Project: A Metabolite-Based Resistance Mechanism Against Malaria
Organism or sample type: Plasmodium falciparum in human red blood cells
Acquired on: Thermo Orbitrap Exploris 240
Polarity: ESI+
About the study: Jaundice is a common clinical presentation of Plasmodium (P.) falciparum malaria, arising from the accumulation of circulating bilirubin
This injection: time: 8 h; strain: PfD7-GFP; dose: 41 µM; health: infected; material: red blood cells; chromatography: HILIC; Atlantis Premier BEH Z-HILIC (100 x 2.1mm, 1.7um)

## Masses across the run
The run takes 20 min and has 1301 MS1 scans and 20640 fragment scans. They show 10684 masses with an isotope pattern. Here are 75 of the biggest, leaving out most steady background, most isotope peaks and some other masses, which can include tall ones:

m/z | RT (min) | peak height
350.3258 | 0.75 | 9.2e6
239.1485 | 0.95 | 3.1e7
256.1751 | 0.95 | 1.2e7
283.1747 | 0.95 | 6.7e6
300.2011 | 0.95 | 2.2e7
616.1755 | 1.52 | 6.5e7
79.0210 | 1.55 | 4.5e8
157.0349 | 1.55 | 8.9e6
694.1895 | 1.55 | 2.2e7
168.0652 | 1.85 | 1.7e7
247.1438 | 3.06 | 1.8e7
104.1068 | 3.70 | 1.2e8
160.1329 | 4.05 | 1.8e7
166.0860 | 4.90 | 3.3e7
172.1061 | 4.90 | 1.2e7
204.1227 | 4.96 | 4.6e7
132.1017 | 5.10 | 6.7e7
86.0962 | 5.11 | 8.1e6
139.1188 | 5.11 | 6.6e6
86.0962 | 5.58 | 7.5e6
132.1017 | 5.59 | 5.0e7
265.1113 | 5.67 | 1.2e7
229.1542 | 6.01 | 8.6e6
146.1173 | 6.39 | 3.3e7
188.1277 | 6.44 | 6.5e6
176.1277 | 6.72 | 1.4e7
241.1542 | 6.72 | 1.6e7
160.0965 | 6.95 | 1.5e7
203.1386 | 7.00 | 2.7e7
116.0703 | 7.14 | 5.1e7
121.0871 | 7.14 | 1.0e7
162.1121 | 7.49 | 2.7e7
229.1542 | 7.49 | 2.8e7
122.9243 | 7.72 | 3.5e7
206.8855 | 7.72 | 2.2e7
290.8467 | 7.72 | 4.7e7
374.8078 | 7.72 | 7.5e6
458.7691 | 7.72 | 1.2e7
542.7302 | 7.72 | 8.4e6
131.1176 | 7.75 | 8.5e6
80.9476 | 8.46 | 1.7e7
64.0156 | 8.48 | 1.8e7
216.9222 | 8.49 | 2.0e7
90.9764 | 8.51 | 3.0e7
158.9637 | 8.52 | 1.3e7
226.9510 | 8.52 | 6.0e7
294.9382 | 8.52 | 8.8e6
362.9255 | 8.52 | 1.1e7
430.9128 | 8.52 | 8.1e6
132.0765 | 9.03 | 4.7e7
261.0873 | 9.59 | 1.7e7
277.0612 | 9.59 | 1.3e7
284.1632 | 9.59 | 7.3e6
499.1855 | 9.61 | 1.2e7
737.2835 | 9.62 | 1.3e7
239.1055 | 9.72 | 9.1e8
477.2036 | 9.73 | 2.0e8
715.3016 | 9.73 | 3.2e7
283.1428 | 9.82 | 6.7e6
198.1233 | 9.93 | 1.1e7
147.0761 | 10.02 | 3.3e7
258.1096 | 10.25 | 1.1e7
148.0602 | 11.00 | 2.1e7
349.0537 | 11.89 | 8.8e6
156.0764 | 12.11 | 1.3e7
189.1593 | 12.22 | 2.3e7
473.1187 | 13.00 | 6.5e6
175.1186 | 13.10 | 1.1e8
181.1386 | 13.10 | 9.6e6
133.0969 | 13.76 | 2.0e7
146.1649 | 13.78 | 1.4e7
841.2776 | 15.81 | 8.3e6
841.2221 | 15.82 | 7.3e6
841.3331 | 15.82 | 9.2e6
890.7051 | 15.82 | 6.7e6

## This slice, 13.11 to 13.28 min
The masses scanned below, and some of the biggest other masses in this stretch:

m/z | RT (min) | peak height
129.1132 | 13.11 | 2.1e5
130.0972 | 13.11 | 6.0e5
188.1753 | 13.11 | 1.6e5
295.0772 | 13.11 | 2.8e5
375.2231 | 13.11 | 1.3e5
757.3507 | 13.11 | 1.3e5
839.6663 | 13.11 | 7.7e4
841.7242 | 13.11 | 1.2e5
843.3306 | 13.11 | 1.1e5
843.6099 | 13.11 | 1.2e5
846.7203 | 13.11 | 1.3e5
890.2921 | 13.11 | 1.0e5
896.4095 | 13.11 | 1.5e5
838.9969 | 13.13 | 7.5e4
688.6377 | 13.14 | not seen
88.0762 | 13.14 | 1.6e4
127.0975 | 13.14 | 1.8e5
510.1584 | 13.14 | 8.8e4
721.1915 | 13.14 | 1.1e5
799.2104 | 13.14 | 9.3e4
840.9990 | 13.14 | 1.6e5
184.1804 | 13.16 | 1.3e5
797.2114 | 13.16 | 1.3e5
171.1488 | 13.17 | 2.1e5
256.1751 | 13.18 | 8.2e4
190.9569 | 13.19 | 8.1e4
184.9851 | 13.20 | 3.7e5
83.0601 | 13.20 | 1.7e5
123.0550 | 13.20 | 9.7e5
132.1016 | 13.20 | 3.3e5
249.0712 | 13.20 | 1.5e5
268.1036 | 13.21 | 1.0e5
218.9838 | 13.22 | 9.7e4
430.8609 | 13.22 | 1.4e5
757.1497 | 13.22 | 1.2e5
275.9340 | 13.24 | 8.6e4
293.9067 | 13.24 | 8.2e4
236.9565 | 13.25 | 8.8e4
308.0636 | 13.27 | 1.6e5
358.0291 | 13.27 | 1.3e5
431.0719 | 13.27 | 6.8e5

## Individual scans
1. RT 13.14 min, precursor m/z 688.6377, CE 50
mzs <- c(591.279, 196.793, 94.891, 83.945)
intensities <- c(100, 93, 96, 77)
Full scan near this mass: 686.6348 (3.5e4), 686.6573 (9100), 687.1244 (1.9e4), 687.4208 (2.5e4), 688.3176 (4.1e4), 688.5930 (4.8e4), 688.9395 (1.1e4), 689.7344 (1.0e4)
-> Reads as inorganic or metal-containing ion.

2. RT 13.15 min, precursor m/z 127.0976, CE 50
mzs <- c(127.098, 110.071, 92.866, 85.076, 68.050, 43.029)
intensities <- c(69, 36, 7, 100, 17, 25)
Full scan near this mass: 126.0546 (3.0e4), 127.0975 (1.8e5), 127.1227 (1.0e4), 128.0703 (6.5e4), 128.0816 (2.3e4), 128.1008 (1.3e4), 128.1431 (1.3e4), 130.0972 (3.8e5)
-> Ion C5H11N4+, likely [M+H]+ of C5H10N4; structure open. Likely class: Organonitrogen compounds.
Chance of each structure for C5H10N4 [M+H]+: 2-(3-cyanopropyl)guanidine, N#CCCCN=C(N)N (49%); 5,6-dihydro-1H-pyridazine-2-carboximidamide, N=C(N)N1C=CCCN1 (4%); none of these (47%)

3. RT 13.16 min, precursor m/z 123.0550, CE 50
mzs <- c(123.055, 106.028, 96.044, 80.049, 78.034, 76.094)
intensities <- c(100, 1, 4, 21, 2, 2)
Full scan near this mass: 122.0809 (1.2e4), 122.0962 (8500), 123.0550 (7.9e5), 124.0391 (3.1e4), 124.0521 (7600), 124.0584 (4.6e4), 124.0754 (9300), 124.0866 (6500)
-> Losses from the precursor: HCN to 96.044, HNCO to 80.049. Likely Nicotinamide, NC(=O)c1cccnc1 (C6H6N2O, [M+H]+). Likely class: Pyridines and derivatives.
Chance of each structure for C6H6N2O [M+H]+: Nicotinamide, NC(=O)c1cccnc1 (71%); none of these (29%)

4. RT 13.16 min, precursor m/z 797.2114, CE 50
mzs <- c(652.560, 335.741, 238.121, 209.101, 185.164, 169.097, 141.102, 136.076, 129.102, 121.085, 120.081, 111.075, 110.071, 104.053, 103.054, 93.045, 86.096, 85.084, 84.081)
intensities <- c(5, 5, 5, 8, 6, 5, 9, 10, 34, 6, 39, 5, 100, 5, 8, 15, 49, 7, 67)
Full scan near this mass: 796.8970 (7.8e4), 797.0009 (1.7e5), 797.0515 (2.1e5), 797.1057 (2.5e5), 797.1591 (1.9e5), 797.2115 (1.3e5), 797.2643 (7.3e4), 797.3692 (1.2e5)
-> By mass alone: 129.102 C6H13N2O+, 120.081 C8H10N+, 110.071 C5H8N3+, 86.096 C5H12N+, 84.081 C5H10N+. The spectrum may be mixed.

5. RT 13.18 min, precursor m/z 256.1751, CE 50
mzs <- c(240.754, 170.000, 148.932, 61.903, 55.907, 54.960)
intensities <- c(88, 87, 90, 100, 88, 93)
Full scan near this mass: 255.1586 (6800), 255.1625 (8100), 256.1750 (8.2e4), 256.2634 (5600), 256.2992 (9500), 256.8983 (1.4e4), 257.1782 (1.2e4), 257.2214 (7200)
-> Composition C10H26NO6+; not identified further. Another ion of the same compound would help confirm this. Some main peaks are unassigned, so the spectrum may be mixed.

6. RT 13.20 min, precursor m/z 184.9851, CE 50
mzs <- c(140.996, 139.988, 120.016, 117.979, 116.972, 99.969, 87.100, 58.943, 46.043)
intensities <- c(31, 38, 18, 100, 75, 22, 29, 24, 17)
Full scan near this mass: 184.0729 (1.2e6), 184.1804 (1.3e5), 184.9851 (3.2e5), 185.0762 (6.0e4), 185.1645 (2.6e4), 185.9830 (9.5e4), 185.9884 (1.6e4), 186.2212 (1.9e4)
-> Reads as inorganic or metal-containing ion.

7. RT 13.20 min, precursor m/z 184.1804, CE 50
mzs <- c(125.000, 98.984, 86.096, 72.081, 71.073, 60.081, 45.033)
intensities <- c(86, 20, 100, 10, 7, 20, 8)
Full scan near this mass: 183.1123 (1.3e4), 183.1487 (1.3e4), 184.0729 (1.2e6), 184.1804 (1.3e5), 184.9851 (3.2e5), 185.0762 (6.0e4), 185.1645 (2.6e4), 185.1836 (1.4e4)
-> Ion formula probably C10H22N3+. The spectrum may be mixed.

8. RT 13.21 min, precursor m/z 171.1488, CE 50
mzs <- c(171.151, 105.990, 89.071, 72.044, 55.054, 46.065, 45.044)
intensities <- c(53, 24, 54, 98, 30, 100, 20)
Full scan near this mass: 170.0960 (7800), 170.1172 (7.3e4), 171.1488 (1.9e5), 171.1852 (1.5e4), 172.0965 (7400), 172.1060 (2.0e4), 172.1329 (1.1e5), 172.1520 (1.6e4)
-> By mass alone: 89.071 C3H9N2O+, 72.044 C3H6NO+, 55.054 C4H7+, 46.065 C2H8N+. Formula candidates: C9H19N2O+, score 0.89. Top candidate: [M+H]+ of C9H18N2O. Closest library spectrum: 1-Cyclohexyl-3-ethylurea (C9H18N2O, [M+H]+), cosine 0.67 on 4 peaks; too weak to name it.

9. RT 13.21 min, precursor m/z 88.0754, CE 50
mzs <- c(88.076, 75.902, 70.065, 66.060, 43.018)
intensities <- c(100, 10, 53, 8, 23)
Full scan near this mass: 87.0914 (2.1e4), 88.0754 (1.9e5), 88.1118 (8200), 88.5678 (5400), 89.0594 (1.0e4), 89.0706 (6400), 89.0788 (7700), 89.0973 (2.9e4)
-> Losses from the precursor: H2O to 70.065, C2H7N to 43.018. Ion C4H10NO+, likely [M+H]+ of C4H9NO; structure open.
Chance of each structure for C4H9NO [M+H]+: 3-aminobut-3-en-2-ol, C=C(N)C(C)O (9%); 2-(1-Aziridinyl)ethanol, OCCN1CC1 (5%); (1-methylaziridin-2-yl)methanol, CN1CC1CO (3%); none of these (83%)

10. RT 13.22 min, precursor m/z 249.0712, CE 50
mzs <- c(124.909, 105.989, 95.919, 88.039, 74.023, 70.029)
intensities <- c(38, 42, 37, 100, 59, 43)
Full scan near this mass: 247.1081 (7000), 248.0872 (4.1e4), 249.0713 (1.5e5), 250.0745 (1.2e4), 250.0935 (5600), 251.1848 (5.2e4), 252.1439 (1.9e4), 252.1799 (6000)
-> Ion C8H13N2O7+, likely [M+H]+ of C8H12N2O7; structure open. Likely class: Carboxylic acids and derivatives.
Chance of each structure for C8H12N2O7 [M+H]+: Aspartyl-Aspartate, NC(CC(=O)O)C(=O)NC(CC(=O)O)C(=O)O (15%); 2-((S)-3-Amino-3-carboxypropanamido)succinic acid, NC(CC(=O)NC(CC(=O)O)C(=O)O)C(=O)O (3%); none of these (82%)

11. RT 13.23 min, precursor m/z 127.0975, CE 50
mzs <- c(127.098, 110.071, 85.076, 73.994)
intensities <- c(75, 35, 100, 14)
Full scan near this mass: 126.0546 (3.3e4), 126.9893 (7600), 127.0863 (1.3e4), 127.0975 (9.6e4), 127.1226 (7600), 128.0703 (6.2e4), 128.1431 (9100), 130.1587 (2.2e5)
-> Losses from the precursor: NH3 to 110.071. Ion C5H11N4+, likely [M+H]+ of C5H10N4; structure open.

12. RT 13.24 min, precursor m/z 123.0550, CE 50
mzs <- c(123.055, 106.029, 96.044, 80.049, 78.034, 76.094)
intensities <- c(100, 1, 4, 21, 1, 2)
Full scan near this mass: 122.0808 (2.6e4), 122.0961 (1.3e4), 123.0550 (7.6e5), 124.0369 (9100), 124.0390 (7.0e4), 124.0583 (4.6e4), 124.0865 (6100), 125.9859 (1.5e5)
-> Losses from the precursor: HCN to 96.044, HNCO to 80.049. Likely Nicotinamide, NC(=O)c1cccnc1 (C6H6N2O, [M+H]+). Likely class: Pyridines and derivatives.
Chance of each structure for C6H6N2O [M+H]+: Nicotinamide, NC(=O)c1cccnc1 (71%); none of these (29%)

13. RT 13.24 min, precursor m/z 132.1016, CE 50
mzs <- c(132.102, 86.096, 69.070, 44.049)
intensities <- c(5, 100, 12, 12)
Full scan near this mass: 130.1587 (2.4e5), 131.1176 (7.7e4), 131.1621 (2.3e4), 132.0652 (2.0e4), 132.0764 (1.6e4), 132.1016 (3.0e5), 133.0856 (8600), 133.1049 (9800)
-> Losses from the precursor: CH2O2 to 86.096. [M+H]+ of C6H13NO2; probably Leucine, CC(C)CC(N)C(=O)O or a near isomer. Likely class: Carboxylic acids and derivatives.

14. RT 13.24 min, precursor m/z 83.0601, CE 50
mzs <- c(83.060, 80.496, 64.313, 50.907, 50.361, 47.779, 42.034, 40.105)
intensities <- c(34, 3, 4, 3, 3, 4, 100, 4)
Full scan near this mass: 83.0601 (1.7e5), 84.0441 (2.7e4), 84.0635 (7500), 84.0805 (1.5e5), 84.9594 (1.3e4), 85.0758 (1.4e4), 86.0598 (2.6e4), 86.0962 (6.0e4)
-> Composition C4H7N2+; not identified further. This scan alone may not settle the call.

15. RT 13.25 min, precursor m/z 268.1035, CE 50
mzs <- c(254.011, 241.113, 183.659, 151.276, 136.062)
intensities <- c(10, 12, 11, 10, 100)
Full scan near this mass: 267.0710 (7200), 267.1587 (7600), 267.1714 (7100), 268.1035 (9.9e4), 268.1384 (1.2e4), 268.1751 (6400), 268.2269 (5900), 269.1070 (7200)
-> Losses from the precursor: C5H8O4 to 136.062. Composition C10H14N5O4+; not identified further.
Chance of each structure for C10H13N5O4 [M+H]+: 2-(hydroxymethyl)-5-(2-imino-1H-purin-9-yl)oxolane-3,4-diol, N=c1nc2c(c[nH]1)ncn2C1OC(CO)C(O)C1O (15%); Adenosine, Nc1ncnc2c1ncn2C1OC(CO)C(O)C1O (5%); 2-(6-aminopurin-9-yl)oxane-3,4,5-triol, Nc1ncnc2c1ncn2C1OCC(O)C(O)C1O (4%); none of these (76%)

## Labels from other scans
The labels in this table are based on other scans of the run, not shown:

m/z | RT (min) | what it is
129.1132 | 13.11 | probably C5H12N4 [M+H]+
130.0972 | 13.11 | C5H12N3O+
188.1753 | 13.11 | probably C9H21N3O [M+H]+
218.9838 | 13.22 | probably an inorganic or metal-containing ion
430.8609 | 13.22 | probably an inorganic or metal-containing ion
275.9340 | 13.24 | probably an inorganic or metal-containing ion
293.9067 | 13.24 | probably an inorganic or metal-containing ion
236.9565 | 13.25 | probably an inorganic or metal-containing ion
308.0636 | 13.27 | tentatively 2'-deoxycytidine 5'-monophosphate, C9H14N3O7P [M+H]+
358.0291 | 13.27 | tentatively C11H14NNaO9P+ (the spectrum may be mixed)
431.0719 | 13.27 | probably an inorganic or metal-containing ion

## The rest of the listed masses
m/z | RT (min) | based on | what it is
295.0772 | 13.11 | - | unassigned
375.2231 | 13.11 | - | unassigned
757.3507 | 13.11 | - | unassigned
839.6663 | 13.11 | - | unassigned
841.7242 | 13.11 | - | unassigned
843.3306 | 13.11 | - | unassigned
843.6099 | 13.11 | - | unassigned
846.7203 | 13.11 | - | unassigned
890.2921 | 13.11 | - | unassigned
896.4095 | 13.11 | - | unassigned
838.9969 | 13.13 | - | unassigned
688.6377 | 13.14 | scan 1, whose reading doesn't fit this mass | unassigned
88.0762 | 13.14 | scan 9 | probably C4H9NO [M+H]+
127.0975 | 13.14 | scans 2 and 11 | probably C5H10N4 [M+H]+
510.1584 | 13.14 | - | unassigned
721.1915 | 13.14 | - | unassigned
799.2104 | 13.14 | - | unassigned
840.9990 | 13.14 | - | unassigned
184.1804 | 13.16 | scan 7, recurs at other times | tentatively C10H22N3+ (the spectrum may be mixed) (perhaps background, or a peak's tail)
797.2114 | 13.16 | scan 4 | unassigned
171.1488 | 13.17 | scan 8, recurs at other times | unassigned (perhaps background, or a peak's tail)
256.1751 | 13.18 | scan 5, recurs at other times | probably C10H26NO6+ (the spectrum may be mixed) (perhaps background, or a peak's tail)
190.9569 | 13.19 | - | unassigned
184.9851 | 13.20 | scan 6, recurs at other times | probably an inorganic or metal-containing ion (perhaps background, or a peak's tail)
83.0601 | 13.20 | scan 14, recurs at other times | probably C4H7N2+ (perhaps background, or a peak's tail)
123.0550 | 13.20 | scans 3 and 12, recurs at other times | likely Nicotinamide, C6H6N2O [M+H]+ (perhaps background, or a peak's tail)
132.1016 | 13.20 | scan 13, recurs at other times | likely Leucine or an isomer, C6H13NO2 [M+H]+ (perhaps background, or a peak's tail)
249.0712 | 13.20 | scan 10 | probably C8H12N2O7 [M+H]+
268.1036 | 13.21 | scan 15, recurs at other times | C10H14N5O4+ (perhaps background, or a peak's tail)
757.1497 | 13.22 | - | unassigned